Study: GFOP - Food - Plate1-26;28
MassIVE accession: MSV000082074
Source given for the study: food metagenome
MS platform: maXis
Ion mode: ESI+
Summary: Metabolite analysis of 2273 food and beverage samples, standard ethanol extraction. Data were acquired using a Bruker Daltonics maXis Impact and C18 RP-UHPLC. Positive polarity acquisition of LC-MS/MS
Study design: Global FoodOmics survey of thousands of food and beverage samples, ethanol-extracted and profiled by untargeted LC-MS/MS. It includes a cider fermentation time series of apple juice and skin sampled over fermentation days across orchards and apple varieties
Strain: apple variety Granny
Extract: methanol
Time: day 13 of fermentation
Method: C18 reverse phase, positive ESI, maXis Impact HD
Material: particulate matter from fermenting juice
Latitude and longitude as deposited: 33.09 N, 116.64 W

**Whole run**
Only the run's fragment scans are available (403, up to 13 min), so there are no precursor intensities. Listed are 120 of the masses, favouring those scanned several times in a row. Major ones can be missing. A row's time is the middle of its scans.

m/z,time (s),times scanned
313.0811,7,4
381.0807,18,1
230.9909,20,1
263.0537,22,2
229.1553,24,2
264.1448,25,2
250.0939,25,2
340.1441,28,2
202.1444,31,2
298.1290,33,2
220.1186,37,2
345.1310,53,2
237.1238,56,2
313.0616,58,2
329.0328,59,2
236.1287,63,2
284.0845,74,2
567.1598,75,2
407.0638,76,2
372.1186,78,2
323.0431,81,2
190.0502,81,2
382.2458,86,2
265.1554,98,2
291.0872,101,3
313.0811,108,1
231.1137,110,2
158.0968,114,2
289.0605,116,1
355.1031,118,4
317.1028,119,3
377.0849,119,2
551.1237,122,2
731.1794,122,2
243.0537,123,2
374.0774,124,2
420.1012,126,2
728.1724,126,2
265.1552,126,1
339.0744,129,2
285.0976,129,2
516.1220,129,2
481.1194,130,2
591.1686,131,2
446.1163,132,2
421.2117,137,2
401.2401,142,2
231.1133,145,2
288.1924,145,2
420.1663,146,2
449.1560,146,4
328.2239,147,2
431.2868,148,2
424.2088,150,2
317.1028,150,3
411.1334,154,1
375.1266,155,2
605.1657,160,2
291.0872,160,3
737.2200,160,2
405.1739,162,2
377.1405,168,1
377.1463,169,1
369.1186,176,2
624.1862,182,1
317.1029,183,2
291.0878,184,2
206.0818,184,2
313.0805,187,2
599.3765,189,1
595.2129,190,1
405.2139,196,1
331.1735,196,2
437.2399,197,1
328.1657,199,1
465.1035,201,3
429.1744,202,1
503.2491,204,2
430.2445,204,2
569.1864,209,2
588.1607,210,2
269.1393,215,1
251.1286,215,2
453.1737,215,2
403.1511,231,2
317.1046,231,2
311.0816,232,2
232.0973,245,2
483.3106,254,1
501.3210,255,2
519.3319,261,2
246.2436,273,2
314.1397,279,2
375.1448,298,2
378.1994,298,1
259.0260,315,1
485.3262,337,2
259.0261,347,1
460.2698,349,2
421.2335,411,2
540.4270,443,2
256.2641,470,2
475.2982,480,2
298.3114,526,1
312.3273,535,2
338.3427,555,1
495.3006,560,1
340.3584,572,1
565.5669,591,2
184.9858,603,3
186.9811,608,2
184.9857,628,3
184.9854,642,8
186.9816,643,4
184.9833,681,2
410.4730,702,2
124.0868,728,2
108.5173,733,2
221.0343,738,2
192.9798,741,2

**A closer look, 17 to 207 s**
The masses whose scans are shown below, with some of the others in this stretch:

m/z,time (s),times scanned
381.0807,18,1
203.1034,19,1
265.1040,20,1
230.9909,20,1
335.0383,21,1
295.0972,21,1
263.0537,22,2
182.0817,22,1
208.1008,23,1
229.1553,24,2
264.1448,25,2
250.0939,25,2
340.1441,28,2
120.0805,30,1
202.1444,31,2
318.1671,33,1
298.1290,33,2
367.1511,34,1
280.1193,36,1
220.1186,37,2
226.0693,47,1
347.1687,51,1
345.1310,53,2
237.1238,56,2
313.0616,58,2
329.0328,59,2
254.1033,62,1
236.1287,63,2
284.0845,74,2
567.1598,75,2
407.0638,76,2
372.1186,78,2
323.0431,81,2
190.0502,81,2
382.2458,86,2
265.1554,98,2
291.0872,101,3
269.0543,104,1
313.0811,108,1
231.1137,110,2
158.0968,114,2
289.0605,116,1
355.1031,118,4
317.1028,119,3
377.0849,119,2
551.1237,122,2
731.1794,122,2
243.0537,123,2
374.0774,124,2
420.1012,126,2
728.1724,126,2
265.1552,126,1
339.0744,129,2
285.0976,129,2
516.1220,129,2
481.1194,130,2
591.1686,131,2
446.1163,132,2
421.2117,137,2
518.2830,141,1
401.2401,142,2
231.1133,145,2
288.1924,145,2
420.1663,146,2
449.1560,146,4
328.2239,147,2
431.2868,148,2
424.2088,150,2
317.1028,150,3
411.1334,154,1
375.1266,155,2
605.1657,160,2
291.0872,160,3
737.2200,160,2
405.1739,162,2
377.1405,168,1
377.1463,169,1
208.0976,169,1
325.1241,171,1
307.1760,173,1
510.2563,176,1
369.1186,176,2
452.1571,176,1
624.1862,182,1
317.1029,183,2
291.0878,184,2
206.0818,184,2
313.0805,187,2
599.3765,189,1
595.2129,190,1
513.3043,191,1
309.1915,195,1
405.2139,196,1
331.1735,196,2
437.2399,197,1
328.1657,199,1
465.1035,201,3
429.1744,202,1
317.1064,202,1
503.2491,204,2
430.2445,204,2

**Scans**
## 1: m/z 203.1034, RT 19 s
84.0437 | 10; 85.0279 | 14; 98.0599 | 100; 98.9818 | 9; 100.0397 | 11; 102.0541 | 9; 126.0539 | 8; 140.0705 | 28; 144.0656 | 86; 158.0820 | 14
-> The ion is C8H15N2O4+. Confidence 1.00.
Peak assignments: 144.0656 C6H10NO3+ (loss of C2H5NO); 140.0705 C7H10NO2+ (loss of CH5NO2); 126.0539 C6H8NO2+ (loss of C2H7NO2); 102.0541 C4H8NO2+; 100.0397 C4H6NO2+; 98.0599 C5H8NO+; 85.0279 C4H5O2+; 84.0437 C4H6NO+

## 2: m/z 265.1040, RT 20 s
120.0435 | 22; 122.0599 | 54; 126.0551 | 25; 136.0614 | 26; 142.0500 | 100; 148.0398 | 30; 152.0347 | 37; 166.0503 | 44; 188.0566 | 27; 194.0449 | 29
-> Likely formula C9H16N2O7 ([M+H]+, ion C9H17N2O7+). Confidence 0.89.
Peak assignments: 194.0449 C9H8NO4+; 166.0503 C8H8NO3+; 152.0347 C7H6NO3+; 148.0398 C8H6NO2+; 142.0500 C6H8NO3+; 126.0551 C6H8NO2+; 122.0599 C7H8NO+; 120.0435 C7H6NO+

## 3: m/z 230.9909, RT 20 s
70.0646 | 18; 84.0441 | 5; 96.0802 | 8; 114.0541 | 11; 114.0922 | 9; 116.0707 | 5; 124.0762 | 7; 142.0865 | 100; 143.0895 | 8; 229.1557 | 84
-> Unassigned.

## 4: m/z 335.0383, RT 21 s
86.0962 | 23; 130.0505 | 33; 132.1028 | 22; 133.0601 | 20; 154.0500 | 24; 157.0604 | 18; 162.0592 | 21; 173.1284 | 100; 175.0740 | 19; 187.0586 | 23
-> Fragments with one fitting formula: 157.0604 C6H9N2O3+, 154.0500 C7H8NO3+, 86.0962 C5H12N+. Commonly read as 86.0962 (leucine or isoleucine immonium), though other structures fit.

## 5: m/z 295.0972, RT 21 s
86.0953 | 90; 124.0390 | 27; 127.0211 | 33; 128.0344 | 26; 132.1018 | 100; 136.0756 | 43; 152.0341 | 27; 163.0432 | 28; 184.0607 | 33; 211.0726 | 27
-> Fragments with one fitting formula: 136.0756 C8H10NO+, 132.1018 C6H14NO2+, 128.0344 C5H6NO3+, 124.0390 C6H6NO2+. Commonly read as 136.0756 (tyrosine immonium), though other structures fit.

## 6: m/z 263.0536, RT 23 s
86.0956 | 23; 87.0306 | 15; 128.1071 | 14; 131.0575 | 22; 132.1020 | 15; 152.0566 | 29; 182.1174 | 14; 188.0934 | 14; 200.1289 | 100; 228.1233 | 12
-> Unknown.

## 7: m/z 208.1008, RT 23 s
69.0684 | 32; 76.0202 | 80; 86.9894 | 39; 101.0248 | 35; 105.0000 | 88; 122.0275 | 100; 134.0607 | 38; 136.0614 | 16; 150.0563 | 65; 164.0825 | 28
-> The ion is C8H18NO3S+. A better scan would help confirm this.

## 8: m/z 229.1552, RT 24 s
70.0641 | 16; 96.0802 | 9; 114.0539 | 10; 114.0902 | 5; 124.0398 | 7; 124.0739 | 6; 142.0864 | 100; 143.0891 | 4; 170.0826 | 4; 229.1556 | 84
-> Tentatively Tmap, CC(C(=O)N1CCCC1C(=O)[O-])[N+](C)(C)C (C11H21N2O3, [M]+). A better scan would help confirm this. Confidence 0.65.
Peak assignments: 229.1556 C11H21N2O3+ precursor; 142.0864 C7H12NO2+ (loss of C4H9NO); 124.0398 C6H6NO2+; 114.0902 C6H12NO+; 114.0539 C5H8NO2+; 96.0802 C6H10N+; 70.0641 C4H8N+
Candidates for C11H20N2O3 [M]+, with the chance of each: Tmap, CC(C(=O)N1CCCC1C(=O)[O-])[N+](C)(C)C 65%; other 35%

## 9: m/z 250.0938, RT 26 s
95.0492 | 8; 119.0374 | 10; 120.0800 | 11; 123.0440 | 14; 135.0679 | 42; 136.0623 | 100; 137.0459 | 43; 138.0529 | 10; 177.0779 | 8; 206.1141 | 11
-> Ion formula probably C10H12N5O3+. Confidence 0.70.
Peak assignments: 137.0459 C5H5N4O+; 136.0623 C5H6N5+; 135.0679 C8H9NO+•; 123.0440 C7H7O2+; 120.0800 C8H10N+; 95.0492 C6H7O+
Candidates, with the chance of each: 5-oxo-5-(7H-purin-6-ylamino)pentanoic acid, O=C(O)CCCC(=O)Nc1ncnc2nc[nH]c12 as [M+H]+ 28%; Adenosine, Nc1ncnc2c1ncn2C1OC(CO)C(O)C1O as [M+H-H2O]+ 11%; other 61%

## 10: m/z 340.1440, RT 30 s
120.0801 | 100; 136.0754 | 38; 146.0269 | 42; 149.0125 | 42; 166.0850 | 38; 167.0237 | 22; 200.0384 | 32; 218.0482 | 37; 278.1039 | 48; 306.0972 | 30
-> Fragments with one fitting formula: 136.0754 C8H10NO+, 120.0801 C8H10N+. Commonly read as 136.0754 (tyrosine immonium), 120.0801 (phenylalanine immonium), though other structures fit.

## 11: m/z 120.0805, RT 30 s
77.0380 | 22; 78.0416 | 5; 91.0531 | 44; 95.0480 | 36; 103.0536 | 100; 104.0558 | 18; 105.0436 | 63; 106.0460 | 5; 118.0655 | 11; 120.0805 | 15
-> Precursor loses NH3 to 103.0536. Fragments with one fitting formula: 118.0655 C8H8N+, 103.0536 C8H7+, 77.0380 C6H5+.

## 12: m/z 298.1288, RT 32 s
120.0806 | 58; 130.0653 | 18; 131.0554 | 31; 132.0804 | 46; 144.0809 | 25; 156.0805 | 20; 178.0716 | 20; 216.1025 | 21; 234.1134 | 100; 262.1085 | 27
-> Likely formula C14H19NO6 ([M+H]+, ion C14H20NO6+). Confidence 0.98.
Peak assignments: 216.1025 C13H14NO2+; 178.0716 C6H12NO5+; 156.0805 C11H10N+; 144.0809 C10H10N+; 132.0804 C9H10N+; 130.0653 C9H8N+; 120.0806 C8H10N+
Candidates for C14H19NO6 [M+H]+, with the chance of each: O=C(O)C(Cc1ccccc1)NCC1(O)OCC(O)C1O 28%; O=CC(NC(Cc1ccccc1)C(=O)O)C(O)C(O)CO (in silico) 5%; O=C(O)C(Cc1ccccc1)N=CC(O)C(O)C(O)CO (in silico) 3%; other 64%

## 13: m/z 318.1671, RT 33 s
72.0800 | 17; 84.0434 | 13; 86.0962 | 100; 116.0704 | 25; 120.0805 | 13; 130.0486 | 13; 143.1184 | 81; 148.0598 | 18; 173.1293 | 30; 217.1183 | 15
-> Likely formula C13H23N3O6 ([M+H]+, ion C13H24N3O6+). Confidence 0.99.
Peak assignments: 217.1183 C9H17N2O4+; 148.0598 C5H10NO4+; 143.1184 C7H15N2O+; 120.0805 C8H10N+; 116.0704 C5H10NO2+; 86.0962 C5H12N+; 84.0434 C4H6NO+; 72.0800 C4H10N+
Candidates for C13H23N3O6 [M+H]+, with the chance of each: Leu-Gly-Glu, CC(C)CC(N)C(=O)NCC(=O)NC(CCC(=O)O)C(=O)O 7%; Gly-Leu-Glu, CC(C)CC(NC(=O)CN)C(=O)NC(CCC(=O)O)C(=O)O 5%; Gly-Glu-Leu, CC(C)CC(NC(=O)C(CCC(=O)O)NC(=O)CN)C(=O)O 3%; other 85%

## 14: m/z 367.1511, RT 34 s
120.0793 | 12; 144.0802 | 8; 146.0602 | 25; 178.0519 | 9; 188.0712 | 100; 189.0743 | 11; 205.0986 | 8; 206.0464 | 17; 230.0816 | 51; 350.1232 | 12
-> Likely formula C17H22N2O7 ([M+H]+, ion C17H23N2O7+). Confidence 0.94.
Peak assignments: 350.1232 C17H20NO7+ (loss of NH3); 230.0816 C13H12NO3+; 188.0712 C11H10NO2+; 146.0602 C9H8NO+; 144.0802 C10H10N+
Candidates for C17H22N2O7 [M+H]+, with the chance of each: Tryptophan 2-C-mannoside, NC(Cc1c(C2OC(CO)C(O)C(O)C2O)[nH]c2ccccc12)C(=O)O 29%; 1-beta-D-Glucopyranosyl-L-tryptophan, NC(Cc1cn(C2OC(CO)C(O)C(O)C2O)c2ccccc12)C(=O)O 9%; NC(Cc1c[nH]c2ccccc12)C(=O)OC1C(O)OC(CO)C(O)C1O 4%; other 58%

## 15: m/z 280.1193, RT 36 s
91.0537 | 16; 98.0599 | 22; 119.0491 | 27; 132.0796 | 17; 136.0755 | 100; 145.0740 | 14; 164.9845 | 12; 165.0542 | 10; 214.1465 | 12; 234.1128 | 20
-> Elutes with scan 12, and together they fit one molecule, C14H19NO6, as [M+H]+ there and [M+H-H2O]+ here. So this ion is probably C14H18NO5+.
Peak assignments: 234.1128 C13H16NO3+ (loss of CH2O2); 165.0542 C9H9O3+; 136.0755 C8H10NO+; 132.0796 C9H10N+; 119.0491 C8H7O+; 98.0599 C5H8NO+; 91.0537 C7H7+

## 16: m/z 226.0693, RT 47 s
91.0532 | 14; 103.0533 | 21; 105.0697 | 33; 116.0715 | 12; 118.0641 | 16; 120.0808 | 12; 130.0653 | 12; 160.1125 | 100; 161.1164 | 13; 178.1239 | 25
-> Fragments with one fitting formula: 120.0808 C8H10N+.

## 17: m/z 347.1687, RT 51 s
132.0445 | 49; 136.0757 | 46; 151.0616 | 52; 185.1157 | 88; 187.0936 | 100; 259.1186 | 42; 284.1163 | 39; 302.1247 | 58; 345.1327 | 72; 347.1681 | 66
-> Precursor loses C6H10O5 to 185.1157. Fragments with one fitting formula: 136.0757 C8H10NO+. Commonly read as 136.0757 (tyrosine immonium), though other structures fit.

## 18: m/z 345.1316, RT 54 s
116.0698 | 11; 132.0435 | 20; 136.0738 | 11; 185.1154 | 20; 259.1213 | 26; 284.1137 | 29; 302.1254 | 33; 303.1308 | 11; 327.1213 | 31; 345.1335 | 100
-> Precursor loses HNCO to 302.1254. Fragments with one fitting formula: 116.0698 C5H10NO2+.

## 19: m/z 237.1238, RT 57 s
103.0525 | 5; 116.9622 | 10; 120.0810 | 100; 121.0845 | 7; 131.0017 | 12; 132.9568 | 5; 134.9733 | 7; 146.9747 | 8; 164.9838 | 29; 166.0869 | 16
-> Likely formula C12H16N2O3 ([M+H]+, ion C12H17N2O3+). Confidence 0.93. Likely class: Carboxylic acids and derivatives. A better scan would help confirm this.
Peak assignments: 166.0869 C9H12NO2+ (loss of C3H5NO); 120.0810 C8H10N+
Candidates for C12H16N2O3 [M+H]+, with the chance of each: Ala-phe, CC(N)C(=O)NC(Cc1ccccc1)C(=O)O 28%; beta-Ala-Phe, NCCC(=O)NC(Cc1ccccc1)C(=O)O 6%; other 66%

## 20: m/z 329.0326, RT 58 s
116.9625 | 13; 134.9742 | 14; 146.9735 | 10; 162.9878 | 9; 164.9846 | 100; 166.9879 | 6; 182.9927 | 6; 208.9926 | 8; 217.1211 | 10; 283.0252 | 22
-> Likely inorganic or metal-containing ion. Confidence 0.80.

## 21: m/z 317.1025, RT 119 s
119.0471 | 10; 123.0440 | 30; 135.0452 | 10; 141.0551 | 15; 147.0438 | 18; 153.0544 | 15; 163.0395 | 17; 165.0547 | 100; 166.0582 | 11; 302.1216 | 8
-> Likely formula C17H16O6 ([M+H]+, ion C17H17O6+). Confidence 0.94.
Peak assignments: 165.0547 C9H9O3+; 163.0395 C9H7O3+; 153.0544 C8H9O3+; 147.0438 C9H7O2+; 141.0551 C7H9O3+; 123.0440 C7H7O2+

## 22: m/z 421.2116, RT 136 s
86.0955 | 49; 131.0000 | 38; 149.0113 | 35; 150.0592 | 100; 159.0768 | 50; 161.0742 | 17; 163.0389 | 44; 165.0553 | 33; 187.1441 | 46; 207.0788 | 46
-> Likely formula C17H32N4O6S ([M+H]+, ion C17H33N4O6S+). Confidence 0.96.
Peak assignments: 187.1441 C9H19N2O2+; 165.0553 C9H9O3+; 163.0389 C9H7O3+; 161.0742 C6H13N2OS+; 159.0768 C6H11N2O3+; 86.0955 C5H12N+
Candidates for C17H32N4O6S [M+H]+, with the chance of each: CSCCC(NC(=O)CNC(=O)C(NC(=O)C(N)CC(C)C)C(C)O)C(=O)O (in silico) 6%; CCC(C)C(N)C(=O)NC(C(=O)NCC(=O)NC(CCSC)C(=O)O)C(C)O (in silico) 4%; other 90%

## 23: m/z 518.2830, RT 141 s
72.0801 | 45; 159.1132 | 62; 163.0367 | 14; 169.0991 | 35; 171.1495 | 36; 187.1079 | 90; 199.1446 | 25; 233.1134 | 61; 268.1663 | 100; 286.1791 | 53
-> Likely formula C22H39N5O9 ([M+H]+, ion C22H40N5O9+). Confidence 0.99.
Peak assignments: 268.1663 C15H24O4+•; 233.1134 C9H17N2O5+; 199.1446 C10H19N2O2+; 187.1079 C8H15N2O3+; 171.1495 C9H19N2O+; 163.0367 C7H5N3O2+•; 159.1132 C7H15N2O2+; 72.0801 C4H10N+
Candidates for C22H39N5O9 [M+H]+, with the chance of each: CC(C)C(N)C(=O)NC(CO)C(=O)NC(C(=O)NC(C(=O)NC(CC(=O)O)C(=O)O)C(C)C)C(C)C (in silico) 11%; CC(C)C(NC(=O)C(N)CO)C(=O)NC(C(=O)NC(C(=O)NC(CC(=O)O)C(=O)O)C(C)C)C(C)C (in silico) 5%; other 84%

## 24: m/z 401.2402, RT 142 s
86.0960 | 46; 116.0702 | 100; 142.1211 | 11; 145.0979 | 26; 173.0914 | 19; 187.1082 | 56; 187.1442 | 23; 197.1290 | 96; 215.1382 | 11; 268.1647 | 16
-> Likely formula C18H32N4O6 ([M+H]+, ion C18H33N4O6+). Confidence 1.00. Likely class: Polypeptides.
Peak assignments: 268.1647 C13H22N3O3+; 215.1382 C10H19N2O3+; 197.1290 C10H17N2O2+; 187.1442 C9H19N2O2+; 187.1082 C8H15N2O3+; 173.0914 C7H13N2O3+; 116.0702 C5H10NO2+; 86.0960 C5H12N+
Candidates for C18H32N4O6 [M+H]+, with the chance of each: CC(C)CC(N)C(=O)NC(C(=O)NC(C)C(=O)N1CCCC1C(=O)O)C(C)O (in silico) 13%; CCC(C)C(N)C(=O)NC(C(=O)NC(C)C(=O)N1CCCC1C(=O)O)C(C)O (in silico) 6%; other 81%

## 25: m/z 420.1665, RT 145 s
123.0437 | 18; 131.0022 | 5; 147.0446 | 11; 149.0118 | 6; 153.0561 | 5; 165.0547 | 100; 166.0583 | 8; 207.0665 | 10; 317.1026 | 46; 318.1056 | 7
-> The ion is C21H26NO8+. Confidence 0.91.
Peak assignments: 317.1026 C17H17O6+; 165.0547 C9H9O3+; 147.0446 C9H7O2+; 123.0437 C7H7O2+

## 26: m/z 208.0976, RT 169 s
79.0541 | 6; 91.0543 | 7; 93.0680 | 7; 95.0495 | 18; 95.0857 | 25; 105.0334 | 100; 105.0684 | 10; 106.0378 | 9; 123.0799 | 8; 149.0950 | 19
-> The ion is C11H14NO3+. Confidence 1.00.
Peak assignments: 149.0950 C10H13O+ (loss of CHNO2); 123.0799 C8H11O+ (loss of C3H3NO2); 105.0334 C7H5O+; 95.0857 C7H11+; 95.0495 C6H7O+; 91.0543 C7H7+; 79.0541 C6H7+

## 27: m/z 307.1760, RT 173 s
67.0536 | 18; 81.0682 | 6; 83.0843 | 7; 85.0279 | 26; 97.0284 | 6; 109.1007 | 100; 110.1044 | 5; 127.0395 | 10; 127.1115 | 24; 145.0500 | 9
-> The ion is C14H27O7+. Confidence 1.00.
Peak assignments: 145.0500 C6H9O4+; 127.1115 C8H15O+; 127.0395 C6H7O3+; 109.1007 C8H13+; 97.0284 C5H5O2+; 85.0279 C4H5O2+; 67.0536 C5H7+

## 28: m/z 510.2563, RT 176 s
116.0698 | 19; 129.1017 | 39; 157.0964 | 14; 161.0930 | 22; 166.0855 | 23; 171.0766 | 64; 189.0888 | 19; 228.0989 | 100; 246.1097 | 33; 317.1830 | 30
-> Likely formula C23H35N5O8 ([M+H]+, ion C23H36N5O8+). Confidence 0.93. Likely class: Polypeptides.
Peak assignments: 228.0989 C11H16O5+•; 189.0888 C10H11N3O+•; 171.0766 C7H11N2O3+; 166.0855 C9H12NO2+; 157.0964 C7H13N2O2+; 129.1017 C6H13N2O+; 116.0698 C5H10NO2+
Candidates for C23H35N5O8 [M+H]+, with the chance of each: CC(C)C(NC(=O)CNC(=O)C(NC(=O)C(N)CO)C(C)O)C(=O)NC(Cc1ccccc1)C(=O)O (in silico) 15%; other 85%

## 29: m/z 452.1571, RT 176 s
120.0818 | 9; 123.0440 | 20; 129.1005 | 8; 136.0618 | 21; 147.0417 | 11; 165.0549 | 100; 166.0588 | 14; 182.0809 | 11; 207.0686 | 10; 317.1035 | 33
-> Fragments with one fitting formula: 136.0618 C5H6N5+, 123.0440 C7H7O2+. Commonly read as 136.0618 (protonated adenine), though other structures fit.

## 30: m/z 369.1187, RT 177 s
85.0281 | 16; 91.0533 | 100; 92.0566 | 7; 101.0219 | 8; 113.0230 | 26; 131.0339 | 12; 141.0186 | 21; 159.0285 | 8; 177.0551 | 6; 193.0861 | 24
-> The ion is C17H21O9+. Confidence 0.98. Likely class: Organooxygen compounds.
Peak assignments: 193.0861 C11H13O3+; 177.0551 C10H9O3+; 159.0285 C6H7O5+; 141.0186 C6H5O4+; 131.0339 C5H7O4+; 113.0230 C5H5O3+; 91.0533 C7H7+; 85.0281 C4H5O2+

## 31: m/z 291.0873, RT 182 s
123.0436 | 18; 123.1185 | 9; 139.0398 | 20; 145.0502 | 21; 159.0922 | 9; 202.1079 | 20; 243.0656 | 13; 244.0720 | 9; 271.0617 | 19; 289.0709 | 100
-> The ion is C15H15O6+.

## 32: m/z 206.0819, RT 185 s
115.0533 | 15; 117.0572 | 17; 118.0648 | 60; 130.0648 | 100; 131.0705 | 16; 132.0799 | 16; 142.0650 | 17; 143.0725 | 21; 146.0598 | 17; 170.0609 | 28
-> Level 2: Indolelactic acid | C11H11NO3 | [M+H]+ | O=C(O)C(O)Cc1c[nH]c2ccccc12.
Peak assignments: 146.0598 C9H8NO+ (loss of C2H4O2); 143.0725 C10H9N+•; 142.0650 C10H8N+ (loss of CH2O2 + H2O); 132.0799 C9H10N+ (*Cc1c[nH]c2ccccc12); 130.0648 C9H8N+ indolylmethyl (quinolinium); 118.0648 C8H8N+ (*c1c[nH]c2ccccc12); 117.0572 C8H7N+•; 115.0533 C9H7+ (loss of C2H5NO3)

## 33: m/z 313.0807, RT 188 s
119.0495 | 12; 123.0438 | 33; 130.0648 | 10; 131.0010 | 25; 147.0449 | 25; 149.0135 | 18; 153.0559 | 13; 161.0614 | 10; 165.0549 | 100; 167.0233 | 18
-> Ion formula probably C14H14N2NaO5+. This ion alone may not settle the call. Confidence 0.67.
Peak assignments: 165.0549 C9H9O3+; 130.0648 C9H8N+; 123.0438 C7H7O2+; 119.0495 C8H7O+

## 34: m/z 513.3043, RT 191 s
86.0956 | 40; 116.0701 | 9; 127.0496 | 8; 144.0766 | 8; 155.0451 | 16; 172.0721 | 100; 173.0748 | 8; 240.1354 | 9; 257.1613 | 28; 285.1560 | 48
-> Likely formula C23H40N6O7 ([M+H]+, ion C23H41N6O7+). Confidence 0.99. Likely class: Polypeptides.
Peak assignments: 285.1560 C12H21N4O4+; 257.1613 C11H21N4O3+; 172.0721 C6H10N3O3+; 155.0451 C6H7N2O3+; 144.0766 C5H10N3O2+; 127.0496 C5H7N2O2+; 116.0701 C5H10NO2+; 86.0956 C5H12N+

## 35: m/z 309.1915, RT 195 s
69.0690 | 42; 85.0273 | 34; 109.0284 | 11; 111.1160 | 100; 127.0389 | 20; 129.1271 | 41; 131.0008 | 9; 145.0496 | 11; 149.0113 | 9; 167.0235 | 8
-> Likely formula C14H28O7 ([M+H]+, ion C14H29O7+). Confidence 0.98. Likely class: Fatty Acyls.
Peak assignments: 145.0496 C6H9O4+; 129.1271 C8H17O+; 127.0389 C6H7O3+; 111.1160 C8H15+; 109.0284 C6H5O2+; 85.0273 C4H5O2+; 69.0690 C5H9+

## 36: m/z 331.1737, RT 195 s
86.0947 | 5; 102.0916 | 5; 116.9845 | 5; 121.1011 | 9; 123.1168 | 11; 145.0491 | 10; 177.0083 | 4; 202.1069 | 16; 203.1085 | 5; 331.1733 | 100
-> Appears at about the same time as scan 35, and together they fit one molecule, C14H28O7, as [M+H]+ there and [M+Na]+ here. Going by this scan only: Fragments with one fitting formula: 123.1168 C9H15+, 121.1011 C9H13+, 102.0916 C5H12NO+.

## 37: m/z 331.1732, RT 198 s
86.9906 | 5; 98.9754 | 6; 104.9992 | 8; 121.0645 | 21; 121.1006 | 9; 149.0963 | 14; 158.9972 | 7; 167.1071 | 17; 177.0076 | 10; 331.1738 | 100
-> Appears at about the same time as scan 35, and together they fit one molecule, C14H28O7, as [M+H]+ there and [M+Na]+ here. The ion is then C14H28NaO7+.
Peak assignments: 331.1738 C14H28NaO7+ precursor; 167.1071 C10H15O2+; 149.0963 C10H13O+; 121.1006 C9H13+; 121.0645 C8H9O+

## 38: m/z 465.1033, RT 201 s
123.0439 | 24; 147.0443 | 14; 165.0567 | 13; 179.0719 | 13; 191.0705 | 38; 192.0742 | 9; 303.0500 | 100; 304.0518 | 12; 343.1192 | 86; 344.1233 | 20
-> The ion is C21H21O12+. Confidence 0.90. Likely class: Flavonoids. A better scan would help confirm this.
Peak assignments: 303.0500 C15H11O7+; 191.0705 C11H11O3+; 147.0443 C9H7O2+; 123.0439 C7H7O2+

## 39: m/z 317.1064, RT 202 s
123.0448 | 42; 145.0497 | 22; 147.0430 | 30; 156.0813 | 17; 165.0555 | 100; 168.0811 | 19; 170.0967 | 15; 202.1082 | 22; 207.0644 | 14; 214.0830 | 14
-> Probably not a sample metabolite as such: calcium adduct ion, CaC11H22N4O2Cl+. Confidence 0.52.

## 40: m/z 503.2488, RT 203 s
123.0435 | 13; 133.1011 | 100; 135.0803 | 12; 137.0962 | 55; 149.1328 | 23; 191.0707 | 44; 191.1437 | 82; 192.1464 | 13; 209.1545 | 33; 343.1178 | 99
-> Likely formula C24H38O11 ([M+H]+, ion C24H39O11+). Confidence 0.96. Likely class: Fatty Acyls.
Peak assignments: 191.0707 C11H11O3+; 149.1328 C11H17+; 137.0962 C9H13O+; 135.0803 C9H11O+; 133.1011 C10H13+; 123.0435 C7H7O2+

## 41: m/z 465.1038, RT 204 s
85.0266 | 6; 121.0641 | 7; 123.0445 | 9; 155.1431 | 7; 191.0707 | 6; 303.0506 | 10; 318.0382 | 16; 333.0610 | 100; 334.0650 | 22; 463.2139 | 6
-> The ion is C21H21O12+. Confidence 1.00. Likely class: Flavonoids.
Peak assignments: 333.0610 C16H13O8+; 303.0506 C15H11O7+; 191.0707 C11H11O3+; 123.0445 C7H7O2+; 121.0641 C8H9O+

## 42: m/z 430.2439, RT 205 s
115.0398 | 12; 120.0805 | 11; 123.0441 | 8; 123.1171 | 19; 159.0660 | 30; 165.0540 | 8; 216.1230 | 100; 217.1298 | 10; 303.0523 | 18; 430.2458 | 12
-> [M+H]+ of C21H35NO8, probably COC(=O)CCC(=O)OCCN1C(C)(C)CC(OC(=O)CCC(=O)OC)CC1(C)C. A better scan would help confirm this. Confidence 0.72.
Peak assignments: 430.2458 C21H36NO8+ precursor; 216.1230 C10H18NO4+; 165.0540 C9H9O3+; 123.1171 C9H15+; 123.0441 C7H7O2+; 120.0805 C8H10N+; 115.0398 C5H7O3+ (*C(=O)CCC(=O)OC)
Candidates for C21H35NO8 [M+H]+, with the chance of each: COC(=O)CCC(=O)OCCN1C(C)(C)CC(OC(=O)CCC(=O)OC)CC1(C)C 72%; other 28%

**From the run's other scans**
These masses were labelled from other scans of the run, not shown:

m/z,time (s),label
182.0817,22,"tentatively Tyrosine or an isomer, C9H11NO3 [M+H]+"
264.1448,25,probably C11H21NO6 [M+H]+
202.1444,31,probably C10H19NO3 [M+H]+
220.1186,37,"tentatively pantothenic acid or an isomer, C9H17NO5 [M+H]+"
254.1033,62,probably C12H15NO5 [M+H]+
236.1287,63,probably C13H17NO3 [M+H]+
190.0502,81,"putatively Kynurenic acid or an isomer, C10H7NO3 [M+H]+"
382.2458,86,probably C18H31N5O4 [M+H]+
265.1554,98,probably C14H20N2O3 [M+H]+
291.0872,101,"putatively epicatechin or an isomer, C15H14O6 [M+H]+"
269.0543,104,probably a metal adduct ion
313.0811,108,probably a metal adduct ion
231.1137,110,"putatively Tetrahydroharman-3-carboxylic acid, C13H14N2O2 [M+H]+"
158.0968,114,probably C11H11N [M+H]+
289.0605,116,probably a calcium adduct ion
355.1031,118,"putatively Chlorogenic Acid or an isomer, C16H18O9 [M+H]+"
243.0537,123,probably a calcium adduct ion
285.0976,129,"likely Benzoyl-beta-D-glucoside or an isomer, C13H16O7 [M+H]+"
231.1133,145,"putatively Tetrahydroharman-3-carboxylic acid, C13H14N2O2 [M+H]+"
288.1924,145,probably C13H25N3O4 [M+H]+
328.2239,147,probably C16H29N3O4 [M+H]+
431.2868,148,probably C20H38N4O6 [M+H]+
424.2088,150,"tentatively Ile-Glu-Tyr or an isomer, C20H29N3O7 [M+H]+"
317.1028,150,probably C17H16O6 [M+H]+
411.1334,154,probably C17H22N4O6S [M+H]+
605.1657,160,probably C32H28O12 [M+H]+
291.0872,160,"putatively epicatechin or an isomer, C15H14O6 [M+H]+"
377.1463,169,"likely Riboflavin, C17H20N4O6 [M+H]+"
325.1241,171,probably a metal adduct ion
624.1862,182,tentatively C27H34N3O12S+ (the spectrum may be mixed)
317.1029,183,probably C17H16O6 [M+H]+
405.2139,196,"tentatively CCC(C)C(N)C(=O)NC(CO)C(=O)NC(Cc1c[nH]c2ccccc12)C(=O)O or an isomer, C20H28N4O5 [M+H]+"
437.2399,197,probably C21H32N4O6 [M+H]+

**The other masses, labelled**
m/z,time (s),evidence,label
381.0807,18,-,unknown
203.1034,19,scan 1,C8H15N2O4+
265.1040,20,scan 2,probably C9H16N2O7 [M+H]+
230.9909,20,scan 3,unknown
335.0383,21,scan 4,unknown
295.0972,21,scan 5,unknown
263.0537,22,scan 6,unknown
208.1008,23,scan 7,probably C8H18NO3S+
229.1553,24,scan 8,"tentatively Tmap, C11H21N2O3 [M]+"
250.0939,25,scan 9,tentatively C10H12N5O3+
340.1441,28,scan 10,unknown
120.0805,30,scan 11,unknown
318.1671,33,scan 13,probably C13H23N3O6 [M+H]+
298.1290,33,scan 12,probably C14H19NO6 [M+H]+
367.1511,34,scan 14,probably C17H22N2O7 [M+H]+
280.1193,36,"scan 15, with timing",probably [M+H-H2O]+ of the molecule that gives 298.1290 (C14H19NO6)
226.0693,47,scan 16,unknown
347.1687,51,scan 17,unknown
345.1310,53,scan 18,unknown
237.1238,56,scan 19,probably C12H16N2O3 [M+H]+
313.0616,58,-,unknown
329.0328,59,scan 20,probably an inorganic or metal-containing ion
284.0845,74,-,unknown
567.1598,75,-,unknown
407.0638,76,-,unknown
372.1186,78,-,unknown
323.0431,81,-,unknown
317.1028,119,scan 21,probably C17H16O6 [M+H]+
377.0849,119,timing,probably [M+Na]+ of the molecule that gives 355.1031 (putatively Chlorogenic Acid or an isomer)
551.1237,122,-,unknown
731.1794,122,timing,probably [2M+Na]+ of the molecule that gives 355.1031 (putatively Chlorogenic Acid or an isomer)
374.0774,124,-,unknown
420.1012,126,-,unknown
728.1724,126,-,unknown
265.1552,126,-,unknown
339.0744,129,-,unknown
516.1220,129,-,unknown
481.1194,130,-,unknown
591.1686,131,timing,probably [2M+Na]+ of the molecule that gives 285.0976 (likely Benzoyl-beta-D-glucoside or an isomer)
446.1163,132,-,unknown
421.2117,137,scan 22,probably C17H32N4O6S [M+H]+
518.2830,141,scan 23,probably C22H39N5O9 [M+H]+
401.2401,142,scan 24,probably C18H32N4O6 [M+H]+
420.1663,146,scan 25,C21H26NO8+
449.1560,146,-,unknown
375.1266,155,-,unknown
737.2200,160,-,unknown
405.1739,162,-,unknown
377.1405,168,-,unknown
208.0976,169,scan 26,C11H14NO3+
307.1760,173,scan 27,C14H27O7+
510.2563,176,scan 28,probably C23H35N5O8 [M+H]+
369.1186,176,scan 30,C17H21O9+
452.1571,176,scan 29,unknown
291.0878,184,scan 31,probably C15H15O6+
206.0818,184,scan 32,"putatively Indolelactic acid, C11H11NO3 [M+H]+"
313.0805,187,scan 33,tentatively C14H14N2NaO5+
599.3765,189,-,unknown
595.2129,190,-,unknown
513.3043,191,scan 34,probably C23H40N6O7 [M+H]+
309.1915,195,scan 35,probably C14H28O7 [M+H]+
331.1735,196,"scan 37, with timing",probably [M+Na]+ of the molecule that gives 309.1915 (C14H28O7)
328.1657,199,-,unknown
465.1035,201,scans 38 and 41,probably C21H21O12+
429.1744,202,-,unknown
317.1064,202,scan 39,probably a calcium adduct ion
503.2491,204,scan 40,probably C24H38O11 [M+H]+
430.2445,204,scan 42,"likely COC(=O)CCC(=O)OCCN1C(C)(C)CC(OC(=O)CCC(=O)OC)CC1(C)C, C21H35NO8 [M+H]+, usually a lab contaminant"

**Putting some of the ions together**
- At 33 s, 2 masses probably come from one molecule, C14H19NO6: 298.1290 [M+H]+ and 280.1193 [M+H-H2O]+.
- At 118 s, 3 masses probably come from one molecule, putatively Chlorogenic Acid or an isomer (C16H18O9): 355.1031 [M+H]+, 377.0849 [M+Na]+ and 731.1794 [2M+Na]+.
- At 129 s, 2 masses probably come from one molecule, likely Benzoyl-beta-D-glucoside or an isomer (C13H16O7): 285.0976 [M+H]+ and 591.1686 [2M+Na]+.
- At 195 s, 2 masses probably come from one molecule, C14H28O7: 309.1915 [M+H]+ and 331.1735 [M+Na]+.